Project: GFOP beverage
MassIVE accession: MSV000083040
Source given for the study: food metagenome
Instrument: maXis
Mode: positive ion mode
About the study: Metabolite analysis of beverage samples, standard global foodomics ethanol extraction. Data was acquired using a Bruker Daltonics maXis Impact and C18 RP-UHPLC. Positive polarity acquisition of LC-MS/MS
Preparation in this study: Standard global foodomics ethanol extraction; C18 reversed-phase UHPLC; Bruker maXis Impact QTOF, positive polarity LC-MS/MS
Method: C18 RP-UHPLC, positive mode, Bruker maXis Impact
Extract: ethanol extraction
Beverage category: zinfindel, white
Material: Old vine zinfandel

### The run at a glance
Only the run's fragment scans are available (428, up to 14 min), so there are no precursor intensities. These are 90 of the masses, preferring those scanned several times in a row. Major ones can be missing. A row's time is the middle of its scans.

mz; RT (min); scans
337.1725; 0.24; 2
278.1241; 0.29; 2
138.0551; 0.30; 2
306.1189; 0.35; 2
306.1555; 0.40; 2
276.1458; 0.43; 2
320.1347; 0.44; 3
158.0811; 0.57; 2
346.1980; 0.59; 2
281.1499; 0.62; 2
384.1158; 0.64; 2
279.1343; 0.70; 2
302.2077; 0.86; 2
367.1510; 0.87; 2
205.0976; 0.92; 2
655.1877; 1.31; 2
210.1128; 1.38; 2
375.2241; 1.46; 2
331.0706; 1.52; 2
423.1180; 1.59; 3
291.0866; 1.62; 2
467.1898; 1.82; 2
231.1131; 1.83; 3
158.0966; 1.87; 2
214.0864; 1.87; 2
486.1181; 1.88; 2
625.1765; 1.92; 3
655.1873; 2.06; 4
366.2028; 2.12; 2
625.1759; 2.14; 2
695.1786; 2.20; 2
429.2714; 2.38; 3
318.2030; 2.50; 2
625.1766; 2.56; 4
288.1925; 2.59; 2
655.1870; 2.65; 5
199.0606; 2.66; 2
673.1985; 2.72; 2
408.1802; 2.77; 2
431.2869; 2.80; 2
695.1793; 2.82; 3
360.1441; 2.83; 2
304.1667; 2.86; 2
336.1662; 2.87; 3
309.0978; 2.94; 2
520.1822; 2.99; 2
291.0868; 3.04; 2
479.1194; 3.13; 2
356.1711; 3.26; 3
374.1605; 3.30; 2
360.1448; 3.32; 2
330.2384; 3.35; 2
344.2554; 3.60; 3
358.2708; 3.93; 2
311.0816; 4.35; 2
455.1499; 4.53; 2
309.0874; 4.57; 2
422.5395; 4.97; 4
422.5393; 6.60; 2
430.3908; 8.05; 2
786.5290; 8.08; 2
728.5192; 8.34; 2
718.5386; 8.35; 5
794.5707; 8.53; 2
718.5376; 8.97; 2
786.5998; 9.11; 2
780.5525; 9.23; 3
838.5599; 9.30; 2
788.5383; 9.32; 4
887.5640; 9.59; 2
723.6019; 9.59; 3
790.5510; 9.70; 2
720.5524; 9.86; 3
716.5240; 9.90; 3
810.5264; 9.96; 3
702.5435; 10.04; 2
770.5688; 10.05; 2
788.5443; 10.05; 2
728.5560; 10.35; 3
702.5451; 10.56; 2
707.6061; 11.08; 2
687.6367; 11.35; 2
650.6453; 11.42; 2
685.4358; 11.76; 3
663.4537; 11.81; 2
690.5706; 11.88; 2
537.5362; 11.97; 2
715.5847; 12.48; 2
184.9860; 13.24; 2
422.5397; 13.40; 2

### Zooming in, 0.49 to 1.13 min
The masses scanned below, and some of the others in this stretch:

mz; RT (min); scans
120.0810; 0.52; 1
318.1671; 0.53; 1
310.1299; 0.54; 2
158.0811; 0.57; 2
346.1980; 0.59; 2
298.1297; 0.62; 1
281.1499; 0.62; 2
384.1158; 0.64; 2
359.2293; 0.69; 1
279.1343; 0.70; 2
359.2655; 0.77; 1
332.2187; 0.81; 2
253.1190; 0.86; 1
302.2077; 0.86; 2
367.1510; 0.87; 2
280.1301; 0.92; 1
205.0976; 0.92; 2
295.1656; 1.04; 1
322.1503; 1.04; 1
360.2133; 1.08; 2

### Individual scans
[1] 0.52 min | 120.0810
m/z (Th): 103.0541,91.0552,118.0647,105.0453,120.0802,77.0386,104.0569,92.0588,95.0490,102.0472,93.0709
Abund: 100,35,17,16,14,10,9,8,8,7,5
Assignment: Composition C8H10N+; not identified further. Estimated probability 1.00.
Peak assignments:
- 77.0386 C6H5+ (loss of C2H5N)
- 91.0552 C7H7+ (loss of CH3N)
- 93.0709 C7H9+ (loss of HCN)
- 103.0541 C8H7+ (loss of NH3)
- 120.0802 C8H10N+ precursor

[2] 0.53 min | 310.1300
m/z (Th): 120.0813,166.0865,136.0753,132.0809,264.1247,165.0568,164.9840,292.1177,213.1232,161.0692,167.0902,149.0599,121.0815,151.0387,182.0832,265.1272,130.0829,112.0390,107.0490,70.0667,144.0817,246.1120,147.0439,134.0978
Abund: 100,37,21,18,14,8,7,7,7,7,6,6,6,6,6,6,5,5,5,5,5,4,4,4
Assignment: Composition C15H20NO6+; not identified further. Estimated probability 0.99.
Peak assignments:
- 107.0490 C7H7O+
- 112.0390 C5H6NO2+ (loss of C10H14O4)
- 120.0813 C8H10N+ (loss of C7H10O6)
- 132.0809 C9H10N+ (loss of C6H10O6)
- 136.0753 C8H10NO+ (loss of C7H10O5)
- 144.0817 C10H10N+ (loss of C5H10O6)
- 147.0439 C9H7O2+ (loss of C6H13NO4)
- 149.0599 C9H9O2+ (loss of C6H11NO4)
- 151.0387 C8H7O3+ (loss of C7H13NO3)
- 166.0865 C9H12NO2+ (loss of C6H8O4)
- 246.1120 C14H16NO3+ (loss of CH2O2 + H2O)
- 292.1177 C15H18NO5+ (loss of H2O)

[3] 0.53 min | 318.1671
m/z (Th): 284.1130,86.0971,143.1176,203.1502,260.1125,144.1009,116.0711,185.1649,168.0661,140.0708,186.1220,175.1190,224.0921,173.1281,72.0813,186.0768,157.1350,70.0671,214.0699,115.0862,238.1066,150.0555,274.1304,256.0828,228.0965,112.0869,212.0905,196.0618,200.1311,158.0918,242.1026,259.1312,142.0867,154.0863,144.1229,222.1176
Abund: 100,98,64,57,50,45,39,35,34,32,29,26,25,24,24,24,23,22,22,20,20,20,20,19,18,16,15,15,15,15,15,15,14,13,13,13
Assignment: Best ion formula, uncertain: C13H24N3O6+. This spectrum alone may not be enough to confirm it. Estimated probability 0.78.
Peak assignments:
- 72.0813 C4H10N+
- 86.0971 C5H12N+
- 112.0869 C5H10N3+
- 115.0862 C5H11N2O+
- 116.0711 C5H10NO2+
- 140.0708 C7H10NO2+ (loss of C6H14N2O4)
- 142.0867 C7H12NO2+ (loss of C6H12N2O4)
- 143.1176 C7H15N2O+ (loss of C6H9NO5)
- 150.0555 C8H8NO2+
- 154.0863 C8H12NO2+ (loss of C5H12N2O4)
- 158.0918 C6H12N3O2+ (loss of C7H12O4)
- 168.0661 C8H10NO3+ (loss of C5H14N2O3)
- 173.1281 C8H17N2O2+ (loss of C5H7NO4)
- 185.1649 C10H21N2O+ (loss of C3H3NO5)
- 186.0768 C8H12NO4+ (loss of C5H12N2O2)
- 224.0921 C11H14NO4+
- 242.1026 C11H16NO5+ (loss of C2H8N2O)
- 260.1125 C11H18NO6+ (loss of C2H6N2)

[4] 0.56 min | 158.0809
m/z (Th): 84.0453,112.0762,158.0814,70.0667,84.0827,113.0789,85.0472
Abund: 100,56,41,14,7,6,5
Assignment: Losses from the precursor: CH2O2 to 112.0762. Fragments with one fitting formula: 112.0762 C6H10NO+.

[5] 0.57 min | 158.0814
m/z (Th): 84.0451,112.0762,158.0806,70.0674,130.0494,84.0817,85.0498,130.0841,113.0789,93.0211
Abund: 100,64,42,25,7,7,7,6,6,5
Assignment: Composition C7H12NO3+; not identified further. Estimated probability 1.00.
Ranked candidates for C7H11NO3 [M+H]+:
- 1-ethyl-5-oxopyrrolidine-2-carboxylic acid, CCN1C(=O)CCC1C(=O)O, p=0.13
- none of these, p=0.87
Peak assignments:
- 84.0451 C4H6NO+ (loss of C3H6O2)
- 84.0817 C5H10N+ (loss of C2H2O3)
- 112.0762 C6H10NO+ (loss of CH2O2)
- 130.0494 C5H8NO3+ (loss of C2H4)
- 158.0806 C7H12NO3+ precursor

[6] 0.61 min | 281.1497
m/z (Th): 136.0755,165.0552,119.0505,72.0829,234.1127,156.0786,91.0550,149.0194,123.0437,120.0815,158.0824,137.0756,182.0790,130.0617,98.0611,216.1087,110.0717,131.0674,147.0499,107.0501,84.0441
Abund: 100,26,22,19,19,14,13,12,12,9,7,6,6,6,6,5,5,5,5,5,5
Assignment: Tyrosyl-Valine, CC(C)C(NC(=O)C(N)Cc1ccc(O)cc1)C(=O)O or a close isomer (C14H20N2O4, [M+H]+). Estimated probability 0.93. Likely class: Carboxylic acids and derivatives. A better scan would help confirm this.
Peak assignments:
- 84.0441 C4H6NO+ (loss of C10H15NO3)
- 91.0550 C7H7+ (loss of C7H14N2O4)
- 98.0611 C5H8NO+ (loss of C9H13NO3)
- 107.0501 C7H7O+ (loss of C7H14N2O3)
- 120.0815 C8H10N+ (loss of C6H11NO4)
- 123.0437 C7H7O2+ (loss of C7H14N2O2)
- 136.0755 C8H10NO+ (loss of C6H11NO3)
- 165.0552 C9H9O3+ (loss of C5H12N2O)
- 234.1127 C13H16NO3+ (loss of CH5NO)

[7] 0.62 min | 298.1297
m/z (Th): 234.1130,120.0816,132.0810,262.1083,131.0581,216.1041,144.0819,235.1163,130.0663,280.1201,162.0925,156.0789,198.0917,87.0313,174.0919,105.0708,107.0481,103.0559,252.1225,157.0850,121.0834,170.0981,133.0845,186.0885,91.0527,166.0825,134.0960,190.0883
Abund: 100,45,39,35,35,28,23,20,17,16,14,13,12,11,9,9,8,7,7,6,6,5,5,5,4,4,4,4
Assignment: C14H20NO6+; most likely C14H19NO6 as [M+H]+. No structure assigned. Estimated probability 0.99. Likely class: Carboxylic acids and derivatives.
Ranked candidates for C14H19NO6 [M+H]+:
- O=C(O)C(Cc1ccccc1)NCC1(O)OCC(O)C1O, p=0.28
- O=CC(NC(Cc1ccccc1)C(=O)O)C(O)C(O)CO (in silico), p=0.05
- O=C(O)C(Cc1ccccc1)N=CC(O)C(O)C(O)CO (in silico), p=0.03
- none of these, p=0.64
Peak assignments:
- 105.0708 C8H9+ (loss of C6H11NO6)
- 120.0816 C8H10N+ (loss of C6H10O6)
- 132.0810 C9H10N+ (loss of C5H10O6)
- 134.0960 C9H12N+ (loss of C5H8O6)
- 144.0819 C10H10N+ (loss of C4H10O6)
- 162.0925 C10H12NO+ (loss of C4H8O5)
- 174.0919 C11H12NO+ (loss of C3H8O5)
- 198.0917 C13H12NO+
- 234.1130 C13H16NO3+ (loss of CH2O2 + H2O)
- 252.1225 C13H18NO4+ (loss of CH2O2)
- 262.1083 C14H16NO4+ (loss of 2 H2O)

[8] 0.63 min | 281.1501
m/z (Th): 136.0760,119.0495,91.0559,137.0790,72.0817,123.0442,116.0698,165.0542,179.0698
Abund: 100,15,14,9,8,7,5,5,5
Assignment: Tyrosyl-Valine, CC(C)C(NC(=O)C(N)Cc1ccc(O)cc1)C(=O)O or a close isomer (C14H20N2O4, [M+H]+). Estimated probability 0.95. Likely class: Carboxylic acids and derivatives.
Peak assignments:
- 72.0817 C4H10N+
- 116.0698 C5H10NO2+ (loss of C9H11NO2)
- 119.0495 C8H7O+ (loss of C6H14N2O3)
- 123.0442 C7H7O2+ (loss of C7H14N2O2)
- 136.0760 C8H10NO+ (loss of C6H11NO3)
- 165.0542 C9H9O3+ (loss of C5H12N2O)
- 179.0698 C10H11O3+ (loss of C4H10N2O)

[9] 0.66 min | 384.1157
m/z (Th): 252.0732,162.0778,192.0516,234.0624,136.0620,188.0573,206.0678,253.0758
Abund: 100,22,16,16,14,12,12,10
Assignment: [M+H]+ of S-N6-succinyladenosine (C14H17N5O8); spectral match. O1C(CO)C(O)C(O)C1n1cnc2c(NC(CC(=O)O)C(=O)O)ncnc21. (Nucleosides, nucleotides, and analogues / Purine nucleosides).
Peak assignments:
- 136.0620 C5H6N5+ protonated adenine
- 162.0778 C7H8N5+
- 188.0573 C8H6N5O+ (loss of C6H12O7)
- 192.0516 C7H6N5O2+ (loss of C7H12O6)
- 206.0678 C8H8N5O2+ (loss of C6H10O6)
- 234.0624 C9H8N5O3+ (loss of C5H10O5)
- 252.0732 C9H10N5O4+ (loss of C5H8O4)

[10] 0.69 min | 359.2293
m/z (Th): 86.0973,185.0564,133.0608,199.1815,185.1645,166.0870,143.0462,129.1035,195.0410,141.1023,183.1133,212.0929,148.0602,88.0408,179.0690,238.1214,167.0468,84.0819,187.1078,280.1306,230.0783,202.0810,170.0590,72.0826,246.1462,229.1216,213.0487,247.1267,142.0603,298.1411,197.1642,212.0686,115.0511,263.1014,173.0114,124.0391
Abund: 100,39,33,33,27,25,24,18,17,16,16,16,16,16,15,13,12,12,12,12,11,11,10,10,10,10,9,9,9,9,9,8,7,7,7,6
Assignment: Fragments with one fitting formula: 166.0870 C9H12NO2+, 141.1023 C7H13N2O+.

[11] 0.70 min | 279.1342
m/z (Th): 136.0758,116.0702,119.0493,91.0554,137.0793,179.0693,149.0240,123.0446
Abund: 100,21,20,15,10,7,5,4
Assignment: Tentative: tyrosyl-proline (C14H18N2O4, [M+H]+), NC(Cc1ccc(O)cc1)C(=O)N1CCCC1C(=O)O, or a close isomer. (Organic acids and derivatives > Carboxylic acids and derivatives).
Peak assignments:
- 116.0702 C5H10NO2+ (loss of C9H9NO2)
- 119.0493 C8H7O+ (loss of C6H12N2O3)
- 136.0758 C8H10NO+ (loss of C6H9NO3)
- 149.0240 C8H5O3+ (loss of C6H14N2O)

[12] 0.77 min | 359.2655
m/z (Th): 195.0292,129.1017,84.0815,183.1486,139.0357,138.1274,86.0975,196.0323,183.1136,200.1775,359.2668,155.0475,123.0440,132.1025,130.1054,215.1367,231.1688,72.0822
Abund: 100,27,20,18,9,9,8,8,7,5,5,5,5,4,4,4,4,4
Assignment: Fragments with one fitting formula: 138.1274 C9H16N+, 84.0815 C5H10N+. Often a marker: 84.0815 (lysine or pipecolate immonium); isomers are possible.

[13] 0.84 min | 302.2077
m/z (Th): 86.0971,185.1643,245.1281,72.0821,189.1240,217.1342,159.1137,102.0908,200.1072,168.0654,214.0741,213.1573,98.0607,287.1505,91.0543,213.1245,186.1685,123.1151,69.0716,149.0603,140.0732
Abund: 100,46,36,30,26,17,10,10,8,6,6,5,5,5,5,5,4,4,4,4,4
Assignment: Best ion formula, uncertain: C14H28N3O4+. This spectrum alone may not be enough to confirm it. Estimated probability 0.74.
Peak assignments:
- 86.0971 C5H12N+
- 91.0543 C7H7+
- 98.0607 C5H8NO+
- 102.0908 C5H12NO+
- 149.0603 C9H9O2+
- 159.1137 C7H15N2O2+ (loss of C7H13NO2)
- 185.1643 C10H21N2O+ (loss of C4H7NO3)
- 189.1240 C8H17N2O3+ (loss of C6H11NO)
- 213.1245 C10H17N2O3+ (loss of C4H11NO)
- 217.1342 C13H17N2O+

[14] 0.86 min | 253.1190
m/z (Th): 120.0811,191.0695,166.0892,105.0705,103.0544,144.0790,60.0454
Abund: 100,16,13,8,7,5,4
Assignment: Tentatively Ser-phe, NC(CO)C(=O)NC(Cc1ccccc1)C(=O)O or a related isomer (C12H16N2O4, [M+H]+). Estimated probability 0.65. Likely class: Carboxylic acids and derivatives.
Peak assignments:
- 60.0454 C2H6NO+ (loss of C10H11NO3)
- 103.0544 C8H7+ (loss of C4H10N2O4)
- 105.0705 C8H9+ (loss of C4H8N2O4)
- 120.0811 C8H10N+ (loss of C4H7NO4)
- 191.0695 C11H11O3+ (loss of CH6N2O)

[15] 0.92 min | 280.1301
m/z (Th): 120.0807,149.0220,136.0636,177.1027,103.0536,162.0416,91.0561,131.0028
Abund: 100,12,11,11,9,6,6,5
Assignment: Tentatively Phe-Asn, NC(=O)CC(NC(=O)C(N)Cc1ccccc1)C(=O)O or a related isomer (C13H17N3O4, [M+H]+). Estimated probability 0.65. Likely class: Carboxylic acids and derivatives.
Peak assignments:
- 103.0536 C8H7+ (loss of C5H11N3O4)
- 120.0807 C8H10N+ (loss of C5H8N2O4)
- 136.0636 C7H8N2O+•
- 177.1027 C10H13N2O+ (loss of C3H5NO3)

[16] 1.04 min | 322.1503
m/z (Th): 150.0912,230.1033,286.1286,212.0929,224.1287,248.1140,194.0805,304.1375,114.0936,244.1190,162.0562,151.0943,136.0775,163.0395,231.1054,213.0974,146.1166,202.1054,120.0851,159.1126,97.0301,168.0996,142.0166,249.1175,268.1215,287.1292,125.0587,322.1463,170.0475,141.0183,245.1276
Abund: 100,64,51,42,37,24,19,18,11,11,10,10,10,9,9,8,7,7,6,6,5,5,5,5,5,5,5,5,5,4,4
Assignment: C13H24NO8+; most likely C13H23NO8 as [M+H]+. No structure assigned. Estimated probability 0.93.
Peak assignments:
- 141.0183 C6H5O4+
- 150.0912 C9H12NO+
- 163.0395 C9H7O3+
- 194.0805 C10H12NO3+
- 212.0929 C10H14NO4+
- 224.1287 C12H18NO3+
- 230.1033 C10H16NO5+ (loss of C3H8O3)
- 244.1190 C11H18NO5+ (loss of C2H6O3)
- 248.1140 C10H18NO6+ (loss of C3H6O2)
- 286.1286 C13H20NO6+ (loss of 2 H2O)
- 322.1463 C13H24NO8+ precursor

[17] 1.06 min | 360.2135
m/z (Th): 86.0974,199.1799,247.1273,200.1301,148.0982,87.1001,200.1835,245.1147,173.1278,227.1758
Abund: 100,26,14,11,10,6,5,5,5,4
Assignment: Best ion formula, uncertain: C16H30N3O6+. This spectrum alone may not be enough to confirm it. Estimated probability 0.72.
Peak assignments:
- 86.0974 C5H12N+
- 173.1278 C8H17N2O2+ (loss of C8H13NO4)
- 199.1799 C11H23N2O+ (loss of C5H7NO5)
- 200.1301 C13H16N2+•
- 227.1758 C12H23N2O2+ (loss of C4H7NO4)

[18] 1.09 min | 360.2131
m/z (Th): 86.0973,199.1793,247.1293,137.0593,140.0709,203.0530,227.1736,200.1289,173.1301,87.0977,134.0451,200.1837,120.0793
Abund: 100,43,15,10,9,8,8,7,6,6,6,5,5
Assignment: C16H30N3O6+; most likely C16H29N3O6 as [M+H]+. No structure assigned. Estimated probability 0.95.
Ranked candidates for C16H29N3O6 [M+H]+:
- Ile-Ile-Asp, CCC(C)C(N)C(=O)NC(C(=O)NC(CC(=O)O)C(=O)O)C(C)CC, p=0.11
- Ile-Leu-Asp, CCC(C)C(N)C(=O)NC(CC(C)C)C(=O)NC(CC(=O)O)C(=O)O, p=0.09
- Leu-Ile-Asp, CCC(C)C(NC(=O)C(N)CC(C)C)C(=O)NC(CC(=O)O)C(=O)O, p=0.08
- Leu-Leu-Asp, CC(C)CC(N)C(=O)NC(CC(C)C)C(=O)NC(CC(=O)O)C(=O)O, p=0.06
- none of these, p=0.66
Peak assignments:
- 86.0973 C5H12N+
- 134.0451 C4H8NO4+
- 137.0593 C8H9O2+
- 140.0709 C7H10NO2+
- 200.1289 C10H18NO3+ (loss of C6H12N2O3)
- 247.1293 C10H19N2O5+ (loss of C6H11NO)

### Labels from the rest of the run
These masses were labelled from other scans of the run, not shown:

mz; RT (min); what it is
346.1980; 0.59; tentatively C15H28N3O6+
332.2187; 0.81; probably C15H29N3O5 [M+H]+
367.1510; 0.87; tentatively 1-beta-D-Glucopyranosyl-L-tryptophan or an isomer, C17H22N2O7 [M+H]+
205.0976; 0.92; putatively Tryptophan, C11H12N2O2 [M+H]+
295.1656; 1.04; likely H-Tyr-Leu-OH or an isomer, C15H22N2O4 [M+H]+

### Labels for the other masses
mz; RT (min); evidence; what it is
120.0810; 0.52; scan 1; C8H10N+
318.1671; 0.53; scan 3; tentatively C13H24N3O6+
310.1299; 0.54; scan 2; C15H20NO6+
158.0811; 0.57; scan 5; C7H12NO3+
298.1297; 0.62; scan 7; probably C14H19NO6 [M+H]+
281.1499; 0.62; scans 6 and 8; likely Tyrosyl-Valine or an isomer, C14H20N2O4 [M+H]+
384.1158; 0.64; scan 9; putatively S-N6-succinyladenosine, C14H17N5O8 [M+H]+
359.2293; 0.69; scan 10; unlabelled
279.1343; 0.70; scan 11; tentatively tyrosyl-proline or an isomer, C14H18N2O4 [M+H]+
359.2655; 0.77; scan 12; unlabelled
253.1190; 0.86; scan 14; tentatively Ser-phe or an isomer, C12H16N2O4 [M+H]+
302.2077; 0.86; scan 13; tentatively C14H28N3O4+
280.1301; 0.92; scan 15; tentatively Phe-Asn or an isomer, C13H17N3O4 [M+H]+
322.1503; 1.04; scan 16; probably C13H23NO8 [M+H]+
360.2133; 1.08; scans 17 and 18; probably C16H29N3O6 [M+H]+